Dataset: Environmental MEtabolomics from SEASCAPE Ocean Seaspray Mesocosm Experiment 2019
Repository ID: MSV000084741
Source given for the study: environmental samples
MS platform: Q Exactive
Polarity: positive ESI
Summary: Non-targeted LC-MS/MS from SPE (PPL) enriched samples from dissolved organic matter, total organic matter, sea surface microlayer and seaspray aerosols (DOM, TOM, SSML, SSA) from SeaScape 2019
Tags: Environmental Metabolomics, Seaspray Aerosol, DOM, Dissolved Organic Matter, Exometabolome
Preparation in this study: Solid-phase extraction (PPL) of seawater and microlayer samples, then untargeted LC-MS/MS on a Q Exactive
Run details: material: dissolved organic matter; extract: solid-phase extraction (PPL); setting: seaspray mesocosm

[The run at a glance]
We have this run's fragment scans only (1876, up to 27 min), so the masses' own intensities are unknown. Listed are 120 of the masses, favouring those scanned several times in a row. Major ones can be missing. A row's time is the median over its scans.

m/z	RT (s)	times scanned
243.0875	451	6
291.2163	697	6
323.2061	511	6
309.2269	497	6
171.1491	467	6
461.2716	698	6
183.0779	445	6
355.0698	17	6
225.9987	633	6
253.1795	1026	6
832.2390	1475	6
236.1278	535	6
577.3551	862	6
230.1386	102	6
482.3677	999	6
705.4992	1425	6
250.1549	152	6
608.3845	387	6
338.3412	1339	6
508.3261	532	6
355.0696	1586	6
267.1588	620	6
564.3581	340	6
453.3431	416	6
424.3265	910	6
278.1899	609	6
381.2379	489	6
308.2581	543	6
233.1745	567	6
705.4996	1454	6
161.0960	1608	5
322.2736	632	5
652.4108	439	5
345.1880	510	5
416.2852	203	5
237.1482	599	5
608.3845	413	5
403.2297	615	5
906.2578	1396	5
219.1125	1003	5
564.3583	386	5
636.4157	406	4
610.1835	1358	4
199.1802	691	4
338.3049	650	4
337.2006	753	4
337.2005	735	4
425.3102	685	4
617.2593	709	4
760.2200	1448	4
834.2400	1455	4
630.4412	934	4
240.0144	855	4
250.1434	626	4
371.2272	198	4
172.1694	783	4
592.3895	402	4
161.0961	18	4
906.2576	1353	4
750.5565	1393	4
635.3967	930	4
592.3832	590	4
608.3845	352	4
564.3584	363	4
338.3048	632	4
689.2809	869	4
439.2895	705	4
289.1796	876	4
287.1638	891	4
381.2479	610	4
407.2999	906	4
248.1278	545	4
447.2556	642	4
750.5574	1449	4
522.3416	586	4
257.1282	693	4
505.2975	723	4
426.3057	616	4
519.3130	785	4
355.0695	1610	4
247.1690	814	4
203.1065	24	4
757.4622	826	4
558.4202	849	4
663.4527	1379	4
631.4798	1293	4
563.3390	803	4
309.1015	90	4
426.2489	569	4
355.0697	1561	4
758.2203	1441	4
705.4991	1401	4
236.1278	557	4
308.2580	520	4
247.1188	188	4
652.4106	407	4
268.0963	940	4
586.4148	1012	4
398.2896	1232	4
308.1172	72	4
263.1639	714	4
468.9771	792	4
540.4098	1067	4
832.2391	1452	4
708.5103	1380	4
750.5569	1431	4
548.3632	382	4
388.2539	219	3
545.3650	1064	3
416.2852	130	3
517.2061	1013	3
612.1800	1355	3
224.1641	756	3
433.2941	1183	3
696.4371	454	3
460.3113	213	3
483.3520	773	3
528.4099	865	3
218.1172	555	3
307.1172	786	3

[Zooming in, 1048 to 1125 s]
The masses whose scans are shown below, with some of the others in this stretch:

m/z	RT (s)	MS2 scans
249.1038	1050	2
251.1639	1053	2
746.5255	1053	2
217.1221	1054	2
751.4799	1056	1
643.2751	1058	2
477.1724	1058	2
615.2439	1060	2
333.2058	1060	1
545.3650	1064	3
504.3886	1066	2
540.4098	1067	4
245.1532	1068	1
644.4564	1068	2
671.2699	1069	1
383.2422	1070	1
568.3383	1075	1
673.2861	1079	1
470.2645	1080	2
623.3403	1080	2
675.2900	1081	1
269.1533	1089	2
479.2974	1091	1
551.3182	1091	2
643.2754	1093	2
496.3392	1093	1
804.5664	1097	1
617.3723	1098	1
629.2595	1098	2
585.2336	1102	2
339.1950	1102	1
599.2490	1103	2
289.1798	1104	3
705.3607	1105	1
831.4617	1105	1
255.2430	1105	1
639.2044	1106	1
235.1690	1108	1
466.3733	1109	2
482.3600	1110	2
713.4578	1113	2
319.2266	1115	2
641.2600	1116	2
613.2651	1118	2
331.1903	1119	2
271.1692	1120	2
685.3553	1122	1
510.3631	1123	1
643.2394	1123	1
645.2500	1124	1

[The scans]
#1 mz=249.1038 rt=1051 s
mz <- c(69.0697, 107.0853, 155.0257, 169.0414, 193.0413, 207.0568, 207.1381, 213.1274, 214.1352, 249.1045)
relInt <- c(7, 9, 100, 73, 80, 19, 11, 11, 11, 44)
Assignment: Ion formula probably C15H18ClO+.
Annotated peaks:
69.0697 C5H9+
107.0853 C8H11+
155.0257 C8H8ClO+
169.0414 C9H10ClO+
193.0413 C11H10ClO+
207.0568 C12H12ClO+
213.1274 C15H17O+
214.1352 C15H18O+•
249.1045 C15H18ClO+ precursor

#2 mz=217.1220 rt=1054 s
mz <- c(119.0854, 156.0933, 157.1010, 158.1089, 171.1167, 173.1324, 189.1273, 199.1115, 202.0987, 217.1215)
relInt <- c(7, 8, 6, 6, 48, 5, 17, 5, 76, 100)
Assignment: Ion formula C14H17O2+; adduct and structure open.
Annotated peaks:
119.0854 C9H11+
156.0933 C12H12+•
157.1010 C12H13+
171.1167 C13H15+
173.1324 C13H17+
189.1273 C13H17O+
199.1115 C14H15O+
202.0987 C13H14O2+•
217.1215 C14H17O2+ precursor

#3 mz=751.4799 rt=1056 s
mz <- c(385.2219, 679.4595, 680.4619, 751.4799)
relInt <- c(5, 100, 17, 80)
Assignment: Ion C36H72NaO14+, likely [M+Na]+ of C36H72O14; structure open. Class: Organooxygen compounds. Another ion of the same compound would help confirm this.
Annotated peaks:
385.2219 C20H33O7+
751.4799 C36H72NaO14+ precursor

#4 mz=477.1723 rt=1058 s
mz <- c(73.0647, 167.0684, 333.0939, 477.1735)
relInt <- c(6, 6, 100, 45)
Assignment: Ion formula C22H30NaO10+; adduct and structure open.
Annotated peaks:
73.0647 C4H9O+
167.0684 C7H12NaO3+
333.0939 C15H18NaO7+
477.1735 C22H30NaO10+ precursor

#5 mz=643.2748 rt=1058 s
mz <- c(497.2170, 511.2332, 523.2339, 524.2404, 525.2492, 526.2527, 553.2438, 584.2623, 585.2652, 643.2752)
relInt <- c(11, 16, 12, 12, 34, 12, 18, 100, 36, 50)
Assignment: Ion C35H39N4O8+, likely [M+H]+ of C35H38N4O8; structure open.

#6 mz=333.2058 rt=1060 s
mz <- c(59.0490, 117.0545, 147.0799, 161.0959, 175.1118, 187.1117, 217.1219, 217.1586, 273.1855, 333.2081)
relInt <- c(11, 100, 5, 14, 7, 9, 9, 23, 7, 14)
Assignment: Ion formula C20H29O4+; adduct and structure open.
Annotated peaks:
59.0490 C3H7O+
117.0545 C5H9O3+
147.0799 C10H11O+
161.0959 C11H13O+
175.1118 C12H15O+
187.1117 C13H15O+
217.1219 C14H17O2+
217.1586 C15H21O+
333.2081 C20H29O4+ precursor

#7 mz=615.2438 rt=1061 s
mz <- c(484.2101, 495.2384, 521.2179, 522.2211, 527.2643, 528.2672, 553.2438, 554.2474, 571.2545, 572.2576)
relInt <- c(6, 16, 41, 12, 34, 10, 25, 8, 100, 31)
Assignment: Ion C33H35N4O8+, likely [M+H]+ of C33H34N4O8; structure open. Class: Tetrapyrroles and derivatives.
Annotated peaks:
484.2101 C30H30NO5+
527.2643 C31H35N4O4+
553.2438 C32H33N4O5+
571.2545 C32H35N4O6+

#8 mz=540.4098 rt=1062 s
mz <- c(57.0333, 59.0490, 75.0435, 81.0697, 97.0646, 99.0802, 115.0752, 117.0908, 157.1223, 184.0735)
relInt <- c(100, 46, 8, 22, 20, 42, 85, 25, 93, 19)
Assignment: Ion C27H58NO9+, likely [M+NH4]+ of C27H54O9; structure open. Class: Organooxygen compounds.
Candidates for C27H54O9 [M+NH4]+, with the chance of each:
C=CCOCC(C)OCC(C)OCC(C)OCC(C)OCC(C)OCC(C)OCC(C)OCC(C)O (in silico) 19%
C=CCOC(C)COC(C)COC(C)COC(C)COC(C)COC(C)COC(C)COC(C)CO (in silico) 3%
none of these 78%
Annotated peaks:
57.0333 C3H5O+
59.0490 C3H7O+
75.0435 C3H7O2+
81.0697 C6H9+
97.0646 C6H9O+
99.0802 C6H11O+
115.0752 C6H11O2+
117.0908 C6H13O2+
157.1223 C9H17O2+

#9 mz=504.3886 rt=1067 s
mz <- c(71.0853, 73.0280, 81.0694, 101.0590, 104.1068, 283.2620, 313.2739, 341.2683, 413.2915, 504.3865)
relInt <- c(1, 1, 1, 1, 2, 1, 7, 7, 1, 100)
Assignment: Ranked ion formulas (unconfirmed): C27H54NO7+ 0.73. If C27H54NO7+: assigned product ions: 341.2683 C20H37O4+, 313.2739 C19H37O3+, 283.2620 C18H35O2+, 101.0590 C5H9O2+, 81.0694 C6H9+, 73.0280 C3H5O2+, 71.0853 C5H11+. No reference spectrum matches.

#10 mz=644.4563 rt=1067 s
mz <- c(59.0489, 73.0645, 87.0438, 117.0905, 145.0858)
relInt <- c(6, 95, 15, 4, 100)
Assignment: Ion C31H66NO12+, likely [M+NH4]+ of C31H62O12; structure open.
Annotated peaks:
59.0489 C3H7O+
73.0645 C4H9O+
87.0438 C4H7O2+
117.0905 C6H13O2+
145.0858 C7H13O3+

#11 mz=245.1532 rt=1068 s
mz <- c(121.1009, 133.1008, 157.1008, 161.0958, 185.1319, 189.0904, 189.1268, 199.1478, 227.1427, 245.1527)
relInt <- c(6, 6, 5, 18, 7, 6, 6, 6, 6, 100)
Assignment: Ion formula C16H21O2+; adduct and structure open.
Annotated peaks:
121.1009 C9H13+
133.1008 C10H13+
157.1008 C12H13+
161.0958 C11H13O+
185.1319 C14H17+
189.0904 C12H13O2+
189.1268 C13H17O+
199.1478 C15H19+
227.1427 C16H19O+
245.1527 C16H21O2+ precursor

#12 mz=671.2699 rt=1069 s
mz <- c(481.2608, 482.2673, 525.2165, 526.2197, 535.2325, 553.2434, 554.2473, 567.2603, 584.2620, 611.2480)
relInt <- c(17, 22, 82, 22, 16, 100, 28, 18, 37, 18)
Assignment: Neutral losses: C2H4O2 to 611.2480. Ranked ion formulas (unconfirmed): C36H39N4O9+ 0.21. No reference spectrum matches.

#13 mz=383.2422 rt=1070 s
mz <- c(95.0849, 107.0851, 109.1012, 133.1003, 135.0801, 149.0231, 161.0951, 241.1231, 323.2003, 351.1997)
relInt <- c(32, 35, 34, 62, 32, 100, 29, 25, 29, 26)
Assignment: Ion formula probably C21H35O6+.
Annotated peaks:
95.0849 C7H11+
107.0851 C8H11+
109.1012 C8H13+
133.1003 C10H13+
135.0801 C9H11O+
149.0231 C8H5O3+
161.0951 C11H13O+

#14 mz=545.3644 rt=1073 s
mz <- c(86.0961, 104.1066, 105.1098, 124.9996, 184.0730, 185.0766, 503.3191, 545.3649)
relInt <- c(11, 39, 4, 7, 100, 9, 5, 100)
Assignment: Appears at about the same time as scan 8, and the two masses fit one molecule, C27H54O9, as [M+NH4]+ there and [M+Na]+ here. Going by this scan only: Low-mass fragments fit 104.1066 C5H14NO+, 86.0961 C5H12N+. Often a marker: 104.1066 (choline); isomers are possible. Formula: undetermined. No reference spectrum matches.

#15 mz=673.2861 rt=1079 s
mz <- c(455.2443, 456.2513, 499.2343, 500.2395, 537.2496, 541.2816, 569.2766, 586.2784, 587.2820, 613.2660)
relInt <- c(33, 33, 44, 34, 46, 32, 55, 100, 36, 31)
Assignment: Ion C36H41N4O9+, likely [M+H]+ of C36H40N4O9; structure open. This scan alone may not settle the call.
Annotated peaks:
455.2443 C28H31N4O2+
499.2343 C29H31N4O4+
537.2496 C32H33N4O4+
586.2784 C35H40NO7+

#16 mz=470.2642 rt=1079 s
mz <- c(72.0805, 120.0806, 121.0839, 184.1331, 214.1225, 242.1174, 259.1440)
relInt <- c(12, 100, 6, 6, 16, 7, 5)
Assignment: Ion formula probably C26H36N3O5+.
Annotated peaks:
72.0805 C4H10N+
120.0806 C8H10N+
184.1331 C10H18NO2+
214.1225 C14H16NO+
242.1174 C15H16NO2+
259.1440 C15H19N2O2+

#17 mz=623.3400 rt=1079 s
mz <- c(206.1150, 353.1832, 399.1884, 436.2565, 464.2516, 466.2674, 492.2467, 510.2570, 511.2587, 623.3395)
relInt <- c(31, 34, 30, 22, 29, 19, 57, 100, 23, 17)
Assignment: Ion C32H48N4NaO7+, likely [M+Na]+ of C32H48N4O7; structure open.
Annotated peaks:
206.1150 C10H17NNaO2+
353.1832 C19H26N2NaO3+
399.1884 C20H28N2NaO5+
436.2565 C24H35N3NaO3+
464.2516 C25H35N3NaO4+
466.2674 C25H37N3NaO4+
492.2467 C26H35N3NaO5+
510.2570 C26H37N3NaO6+
623.3395 C32H48N4NaO7+ precursor

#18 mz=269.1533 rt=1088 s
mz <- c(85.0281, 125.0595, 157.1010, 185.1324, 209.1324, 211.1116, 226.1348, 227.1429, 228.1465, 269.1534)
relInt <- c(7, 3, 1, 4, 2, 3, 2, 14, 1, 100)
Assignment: Ion formula C18H21O2+; adduct and structure open.
Annotated peaks:
85.0281 C4H5O2+
125.0595 C7H9O2+
157.1010 C12H13+
185.1324 C14H17+
209.1324 C16H17+
211.1116 C15H15O+
226.1348 C16H18O+•
227.1429 C16H19O+
269.1534 C18H21O2+ precursor

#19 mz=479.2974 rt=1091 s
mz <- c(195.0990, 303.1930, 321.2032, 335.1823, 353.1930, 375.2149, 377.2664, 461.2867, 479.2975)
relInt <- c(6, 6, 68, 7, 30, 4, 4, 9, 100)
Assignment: Ion C25H44NaO7+, likely [M+Na]+ of C25H44O7; structure open.
Annotated peaks:
195.0990 C9H16NaO3+
303.1930 C17H28NaO3+
321.2032 C17H30NaO4+
335.1823 C17H28NaO5+
353.1930 C17H30NaO6+
377.2664 C21H38NaO4+
461.2867 C25H42NaO6+
479.2975 C25H44NaO7+ precursor

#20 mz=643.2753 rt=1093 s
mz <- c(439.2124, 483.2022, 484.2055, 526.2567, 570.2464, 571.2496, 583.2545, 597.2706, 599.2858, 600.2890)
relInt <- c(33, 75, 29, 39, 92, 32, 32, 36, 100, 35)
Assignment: Ion C35H39N4O8+, likely [M+H]+ of C35H38N4O8; structure open. Class: Tetrapyrroles and derivatives.
Annotated peaks:
439.2124 C27H27N4O2+
583.2545 C33H35N4O6+
597.2706 C34H37N4O6+
599.2858 C34H39N4O6+

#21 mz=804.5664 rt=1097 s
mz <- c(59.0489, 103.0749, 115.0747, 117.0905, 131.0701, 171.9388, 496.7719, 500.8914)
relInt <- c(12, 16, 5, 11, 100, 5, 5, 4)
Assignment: Ion C39H82NO15+, likely [M+NH4]+ of C39H78O15; structure open.
Candidates for C39H78O15 [M+NH4]+, with the chance of each:
CC(O)COC(C)COC(C)COC(C)COC(C)COC(C)COC(C)COC(C)COC(C)COC(C)COC(C)COC(C)COC(C)C(=O)O (in silico) 7%
CC(O)COC(C)COC(C)COC(C)COC(C)COC(C)COC(C)COC(C)COC(C)COC(C)COC(C)COC(C)COCCC(=O)O 6%
none of these 87%
Annotated peaks:
59.0489 C3H7O+
103.0749 C5H11O2+
115.0747 C6H11O2+
117.0905 C6H13O2+
131.0701 C6H11O3+

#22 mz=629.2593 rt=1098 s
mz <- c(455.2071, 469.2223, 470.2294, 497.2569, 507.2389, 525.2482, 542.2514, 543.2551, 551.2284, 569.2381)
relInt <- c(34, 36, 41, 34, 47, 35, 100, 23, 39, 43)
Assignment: Neutral losses: C2H4O2 to 569.2381. Ranked ion formulas (unconfirmed): C34H37N4O8+ 0.17. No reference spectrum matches.

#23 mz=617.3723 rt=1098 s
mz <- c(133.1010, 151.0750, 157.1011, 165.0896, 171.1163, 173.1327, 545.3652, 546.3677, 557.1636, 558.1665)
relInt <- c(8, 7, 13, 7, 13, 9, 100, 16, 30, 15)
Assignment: Low-mass fragments fit 173.1327 C13H17+, 171.1163 C13H15+, 157.1011 C12H13+, 133.1010 C10H13+. Formula: undetermined. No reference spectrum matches.

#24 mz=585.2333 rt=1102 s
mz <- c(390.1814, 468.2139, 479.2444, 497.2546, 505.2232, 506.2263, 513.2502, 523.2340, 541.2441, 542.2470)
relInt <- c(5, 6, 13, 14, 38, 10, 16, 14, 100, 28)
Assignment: Ion C32H33N4O7+, likely [M+H]+ of C32H32N4O7; structure open.
Annotated peaks:
390.1814 C23H24N3O3+
479.2444 C30H31N4O2+
497.2546 C30H33N4O3+
505.2232 C31H29N4O3+
513.2502 C30H33N4O4+
523.2340 C31H31N4O4+
541.2441 C31H33N4O5+

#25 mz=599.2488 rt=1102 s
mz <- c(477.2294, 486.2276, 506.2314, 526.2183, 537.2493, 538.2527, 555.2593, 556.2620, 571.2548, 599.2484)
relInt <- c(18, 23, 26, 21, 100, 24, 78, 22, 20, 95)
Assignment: Ion C33H35N4O7+, likely [M+H]+ of C33H34N4O7; structure open.
Annotated peaks:
486.2276 C30H32NO5+
506.2314 C31H30N4O3+•
537.2493 C32H33N4O4+
555.2593 C32H35N4O5+
571.2548 C32H35N4O6+
599.2484 C33H35N4O7+ precursor

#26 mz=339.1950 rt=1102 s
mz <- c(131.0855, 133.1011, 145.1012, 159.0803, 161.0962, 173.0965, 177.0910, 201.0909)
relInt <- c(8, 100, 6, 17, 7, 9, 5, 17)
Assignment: Ion formula C22H27O3+; adduct and structure open.
Annotated peaks:
131.0855 C10H11+
133.1011 C10H13+
145.1012 C11H13+
159.0803 C11H11O+
161.0962 C11H13O+
173.0965 C12H13O+
177.0910 C11H13O2+
201.0909 C13H13O2+

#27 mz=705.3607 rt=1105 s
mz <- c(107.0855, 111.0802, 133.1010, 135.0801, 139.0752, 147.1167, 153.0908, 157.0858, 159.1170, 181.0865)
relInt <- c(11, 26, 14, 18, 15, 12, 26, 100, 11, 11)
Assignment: Low-mass fragments fit 159.1170 C12H15+, 157.0858 C8H13O3+, 153.0908 C9H13O2+, 147.1167 C11H15+, 139.0752 C8H11O2+, 135.0801 C9H11O+, 133.1010 C10H13+, 111.0802 C7H11O+, 107.0855 C8H11+. Ranked ion formulas (unconfirmed): C41H53O10+ 0.10. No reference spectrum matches.

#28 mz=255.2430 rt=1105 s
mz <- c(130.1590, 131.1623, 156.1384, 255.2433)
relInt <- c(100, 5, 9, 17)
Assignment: Ion C15H31N2O+, likely [M+H]+ of C15H30N2O; structure open. Class: Organic carbonic acids and derivatives.
Candidates for C15H30N2O [M+H]+, with the chance of each:
1,1-dibutyl-3-cyclohexylurea, CCCCN(CCCC)C(=O)NC1CCCCC1 32%
3-cyclohexyl-1,1-bis(2-methylpropyl)urea, CC(C)CN(CC(C)C)C(=O)NC1CCCCC1 17%
none of these 51%
Annotated peaks:
130.1590 C8H20N+
156.1384 C9H18NO+
255.2433 C15H31N2O+ precursor

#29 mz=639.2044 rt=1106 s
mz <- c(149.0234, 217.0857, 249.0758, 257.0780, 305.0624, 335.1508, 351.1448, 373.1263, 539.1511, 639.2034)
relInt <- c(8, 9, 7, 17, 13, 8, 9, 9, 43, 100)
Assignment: Ion C31H36NaO13+, likely [M+Na]+ of C31H36O13; structure open.
Annotated peaks:
149.0234 C8H5O3+
217.0857 C13H13O3+
249.0758 C13H13O5+
257.0780 C13H14NaO4+
305.0624 C13H14NaO7+
539.1511 C26H28NaO11+
639.2034 C31H36NaO13+ precursor

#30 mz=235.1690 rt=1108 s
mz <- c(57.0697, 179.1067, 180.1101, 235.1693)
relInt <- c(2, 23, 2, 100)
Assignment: Best structure, with high confidence: 3,5-Ditert-butyl-4-hydroxybenzaldehyde, CC(C)(C)c1cc(C=O)cc(C(C)(C)C)c1O (C15H22O2, [M+H]+).
Candidates for C15H22O2 [M+H]+, with the chance of each:
3,5-Ditert-butyl-4-hydroxybenzaldehyde, CC(C)(C)c1cc(C=O)cc(C(C)(C)C)c1O 91%
3,5-Di-tert-butylsalicylaldehyde, CC(C)(C)c1cc(C=O)c(O)c(C(C)(C)C)c1 5%
none of these 4%
Annotated peaks:
57.0697 C4H9+
179.1067 C11H15O2+
235.1693 C15H23O2+ precursor

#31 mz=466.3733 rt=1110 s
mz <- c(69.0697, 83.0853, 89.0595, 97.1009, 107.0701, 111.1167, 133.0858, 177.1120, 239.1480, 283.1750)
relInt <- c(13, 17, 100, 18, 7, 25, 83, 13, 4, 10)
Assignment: Ion C24H52NO7+, likely [M+NH4]+ of C24H48O7; structure open. Class: Organooxygen compounds.
Candidates for C24H48O7 [M+NH4]+, with the chance of each:
CCCCCCCCCCC=COCCOCCOCCOCCOCCOCCO (in silico) 8%
OCCOCCOCCOCCOCCOCCOC1CCCCCCCCCCC1 (in silico) 5%
none of these 87%
Annotated peaks:
69.0697 C5H9+
83.0853 C6H11+
97.1009 C7H13+
107.0701 C4H11O3+
111.1167 C8H15+
239.1480 C10H23O6+
283.1750 C12H27O7+

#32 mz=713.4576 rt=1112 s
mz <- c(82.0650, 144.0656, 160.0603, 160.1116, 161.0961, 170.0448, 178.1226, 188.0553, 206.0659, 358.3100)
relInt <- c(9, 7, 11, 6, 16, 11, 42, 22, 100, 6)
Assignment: Ion formula probably C37H65N2O11+.
Annotated peaks:
82.0650 C5H8N+
144.0656 C6H10NO3+
160.0603 C6H10NO4+
160.1116 C11H14N+
161.0961 C11H13O+
170.0448 C7H8NO4+
178.1226 C11H16NO+
188.0553 C7H10NO5+
206.0659 C7H12NO6+
358.3100 C24H40NO+

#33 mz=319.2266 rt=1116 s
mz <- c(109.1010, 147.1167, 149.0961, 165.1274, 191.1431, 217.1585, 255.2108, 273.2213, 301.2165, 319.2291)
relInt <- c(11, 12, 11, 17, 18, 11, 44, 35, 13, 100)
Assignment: Level 3: C20H30O3 | [M+H]+ | Steviol or isomer | C=C1CC23CCC4C(C)(C(=O)O)CCCC4(C)C2CCC1(O)C3. Class: Lipids and lipid-like molecules > Prenol lipids.
Annotated peaks:
109.1010 C8H13+
147.1167 C11H15+
165.1274 C11H17O+
191.1431 C13H19O+
255.2108 C19H27+
273.2213 C19H29O+
301.2165 C20H29O2+
319.2291 C20H31O3+ precursor

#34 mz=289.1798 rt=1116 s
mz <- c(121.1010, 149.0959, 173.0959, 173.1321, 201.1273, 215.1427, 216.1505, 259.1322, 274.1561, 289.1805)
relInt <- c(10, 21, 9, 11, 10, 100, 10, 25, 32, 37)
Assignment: Ion formula C18H25O3+; adduct and structure open.
Annotated peaks:
121.1010 C9H13+
149.0959 C10H13O+
173.0959 C12H13O+
173.1321 C13H17+
201.1273 C14H17O+
215.1427 C15H19O+
216.1505 C15H20O+•
259.1322 C16H19O3+
274.1561 C17H22O3+•
289.1805 C18H25O3+ precursor

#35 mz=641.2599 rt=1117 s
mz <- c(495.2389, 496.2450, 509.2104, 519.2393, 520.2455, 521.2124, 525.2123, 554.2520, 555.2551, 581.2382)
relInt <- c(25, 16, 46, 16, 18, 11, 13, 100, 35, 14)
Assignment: Ion C35H37N4O8+, likely [M+H]+ of C35H36N4O8; structure open. This scan alone may not settle the call.
Annotated peaks:
495.2389 C30H31N4O3+
509.2104 C34H27N3O2+•
519.2393 C32H31N4O3+
525.2123 C30H29N4O5+
554.2520 C34H36NO6+
581.2382 C33H33N4O6+

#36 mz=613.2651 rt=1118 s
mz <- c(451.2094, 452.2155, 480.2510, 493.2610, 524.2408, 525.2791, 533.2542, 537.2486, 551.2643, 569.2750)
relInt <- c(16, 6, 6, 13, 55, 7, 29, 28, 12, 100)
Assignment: Ion formula probably C34H37N4O7+. This scan alone may not settle the call.
Annotated peaks:
493.2610 C33H35NO3+•
537.2486 C32H33N4O4+
551.2643 C33H35N4O4+
569.2750 C33H37N4O5+

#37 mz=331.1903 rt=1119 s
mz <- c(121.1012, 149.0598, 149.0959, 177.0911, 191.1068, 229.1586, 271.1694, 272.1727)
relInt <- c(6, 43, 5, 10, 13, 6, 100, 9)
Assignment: Ion formula C20H27O4+; adduct and structure open.
Annotated peaks:
121.1012 C9H13+
149.0598 C9H9O2+
149.0959 C10H13O+
177.0911 C11H13O2+
191.1068 C12H15O2+
229.1586 C16H21O+
271.1694 C18H23O2+

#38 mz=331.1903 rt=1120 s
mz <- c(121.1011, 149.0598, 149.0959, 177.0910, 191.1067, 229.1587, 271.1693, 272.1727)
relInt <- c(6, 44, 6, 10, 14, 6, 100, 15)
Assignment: Ion C20H27O4+, likely [M+H]+ of C20H26O4; structure open.
Annotated peaks:
121.1011 C9H13+
149.0598 C9H9O2+
149.0959 C10H13O+
177.0910 C11H13O2+
191.1067 C12H15O2+
229.1587 C16H21O+
271.1693 C18H23O2+

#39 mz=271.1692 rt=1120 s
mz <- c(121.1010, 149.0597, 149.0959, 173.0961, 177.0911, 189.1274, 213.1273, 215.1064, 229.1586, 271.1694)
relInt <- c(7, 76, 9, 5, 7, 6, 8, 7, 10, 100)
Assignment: Ion formula C18H23O2+; adduct and structure open.
Annotated peaks:
121.1010 C9H13+
149.0597 C9H9O2+
149.0959 C10H13O+
173.0961 C12H13O+
177.0911 C11H13O2+
189.1274 C13H17O+
213.1273 C15H17O+
215.1064 C14H15O2+
229.1586 C16H21O+
271.1694 C18H23O2+ precursor

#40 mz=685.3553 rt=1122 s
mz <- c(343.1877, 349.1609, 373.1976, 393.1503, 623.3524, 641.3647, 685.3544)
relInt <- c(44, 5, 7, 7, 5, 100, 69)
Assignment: Ion C36H54NaO11+, likely [M+Na]+ of C36H54O11; structure open.
Annotated peaks:
343.1877 C19H28NaO4+
349.1609 C17H26NaO6+
373.1976 C20H30NaO5+
393.1503 C18H26NaO8+
623.3524 C35H52NaO8+
641.3647 C35H54NaO9+
685.3544 C36H54NaO11+ precursor

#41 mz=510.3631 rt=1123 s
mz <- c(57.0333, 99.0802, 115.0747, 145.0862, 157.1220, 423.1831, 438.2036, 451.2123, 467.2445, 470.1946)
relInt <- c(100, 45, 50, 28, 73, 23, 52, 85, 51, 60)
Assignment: Ion formula probably C25H52NO9+. This scan alone may not settle the call. Some main peaks are unassigned, so the spectrum may be mixed.

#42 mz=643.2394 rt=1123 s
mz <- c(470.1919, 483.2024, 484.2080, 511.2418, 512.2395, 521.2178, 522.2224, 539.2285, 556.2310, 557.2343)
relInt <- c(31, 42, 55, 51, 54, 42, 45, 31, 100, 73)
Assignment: Ion C34H35N4O9+, likely [M+H]+ of C34H34N4O9; structure open. This scan alone may not settle the call.
Annotated peaks:
470.1919 C24H28N3O7+
483.2024 C28H27N4O4+
484.2080 C25H30N3O7+
512.2395 C30H32N4O4+•
522.2224 C28H32N3O7+
556.2310 C33H34NO7+

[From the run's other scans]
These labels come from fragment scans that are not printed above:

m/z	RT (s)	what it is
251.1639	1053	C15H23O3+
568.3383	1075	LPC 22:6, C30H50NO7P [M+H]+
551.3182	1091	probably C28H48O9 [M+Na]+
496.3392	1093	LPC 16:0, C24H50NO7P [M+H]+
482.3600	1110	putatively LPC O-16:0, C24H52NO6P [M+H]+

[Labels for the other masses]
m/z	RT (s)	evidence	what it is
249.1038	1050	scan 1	tentatively C15H18ClO+
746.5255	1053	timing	probably [M+NH4]+ of the molecule that gives 751.4799 (C36H72O14)
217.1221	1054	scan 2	C14H17O2+
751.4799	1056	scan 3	probably C36H72O14 [M+Na]+
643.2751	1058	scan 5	probably C35H38N4O8 [M+H]+
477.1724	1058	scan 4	C22H30NaO10+
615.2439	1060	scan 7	probably C33H34N4O8 [M+H]+
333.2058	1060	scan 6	C20H29O4+
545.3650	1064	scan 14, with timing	probably [M+Na]+ of the molecule that gives 540.4098 (C27H54O9)
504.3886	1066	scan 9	not assigned
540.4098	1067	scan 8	probably C27H54O9 [M+NH4]+
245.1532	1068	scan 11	C16H21O2+
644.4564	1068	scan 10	probably C31H62O12 [M+NH4]+
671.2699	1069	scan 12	not assigned
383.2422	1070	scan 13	tentatively C21H35O6+
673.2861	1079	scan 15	probably C36H40N4O9 [M+H]+
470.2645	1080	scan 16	tentatively C26H36N3O5+
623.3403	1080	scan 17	probably C32H48N4O7 [M+Na]+
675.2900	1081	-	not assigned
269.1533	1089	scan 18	C18H21O2+
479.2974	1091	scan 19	probably C25H44O7 [M+Na]+
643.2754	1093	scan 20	probably C35H38N4O8 [M+H]+
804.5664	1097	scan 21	probably C39H78O15 [M+NH4]+
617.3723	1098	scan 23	not assigned
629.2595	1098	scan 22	not assigned
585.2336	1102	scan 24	probably C32H32N4O7 [M+H]+
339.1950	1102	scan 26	C22H27O3+
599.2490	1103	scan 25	probably C33H34N4O7 [M+H]+
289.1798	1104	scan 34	C18H25O3+
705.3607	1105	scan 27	not assigned
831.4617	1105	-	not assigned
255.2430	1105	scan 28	probably C15H30N2O [M+H]+
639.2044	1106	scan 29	probably C31H36O13 [M+Na]+
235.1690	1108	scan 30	3,5-Ditert-butyl-4-hydroxybenzaldehyde, C15H22O2 [M+H]+, usually a lab contaminant
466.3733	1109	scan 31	probably C24H48O7 [M+NH4]+
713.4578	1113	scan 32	tentatively C37H65N2O11+
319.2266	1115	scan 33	tentatively Steviol or an isomer, C20H30O3 [M+H]+
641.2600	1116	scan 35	probably C35H36N4O8 [M+H]+
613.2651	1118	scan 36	tentatively C34H37N4O7+
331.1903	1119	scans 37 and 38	probably C20H26O4 [M+H]+
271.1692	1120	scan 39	C18H23O2+
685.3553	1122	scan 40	probably C36H54O11 [M+Na]+
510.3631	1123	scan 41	tentatively C25H52NO9+ (the spectrum may be mixed)
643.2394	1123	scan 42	probably C34H34N4O9 [M+H]+
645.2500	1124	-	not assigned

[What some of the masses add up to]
- At 1056 s, 2 masses probably come from one molecule, C36H72O14: 751.4799 [M+Na]+ and 746.5255 [M+NH4]+.
- At 1067 s, 2 masses probably come from one molecule, C27H54O9: 540.4098 [M+NH4]+ and 545.3650 [M+Na]+.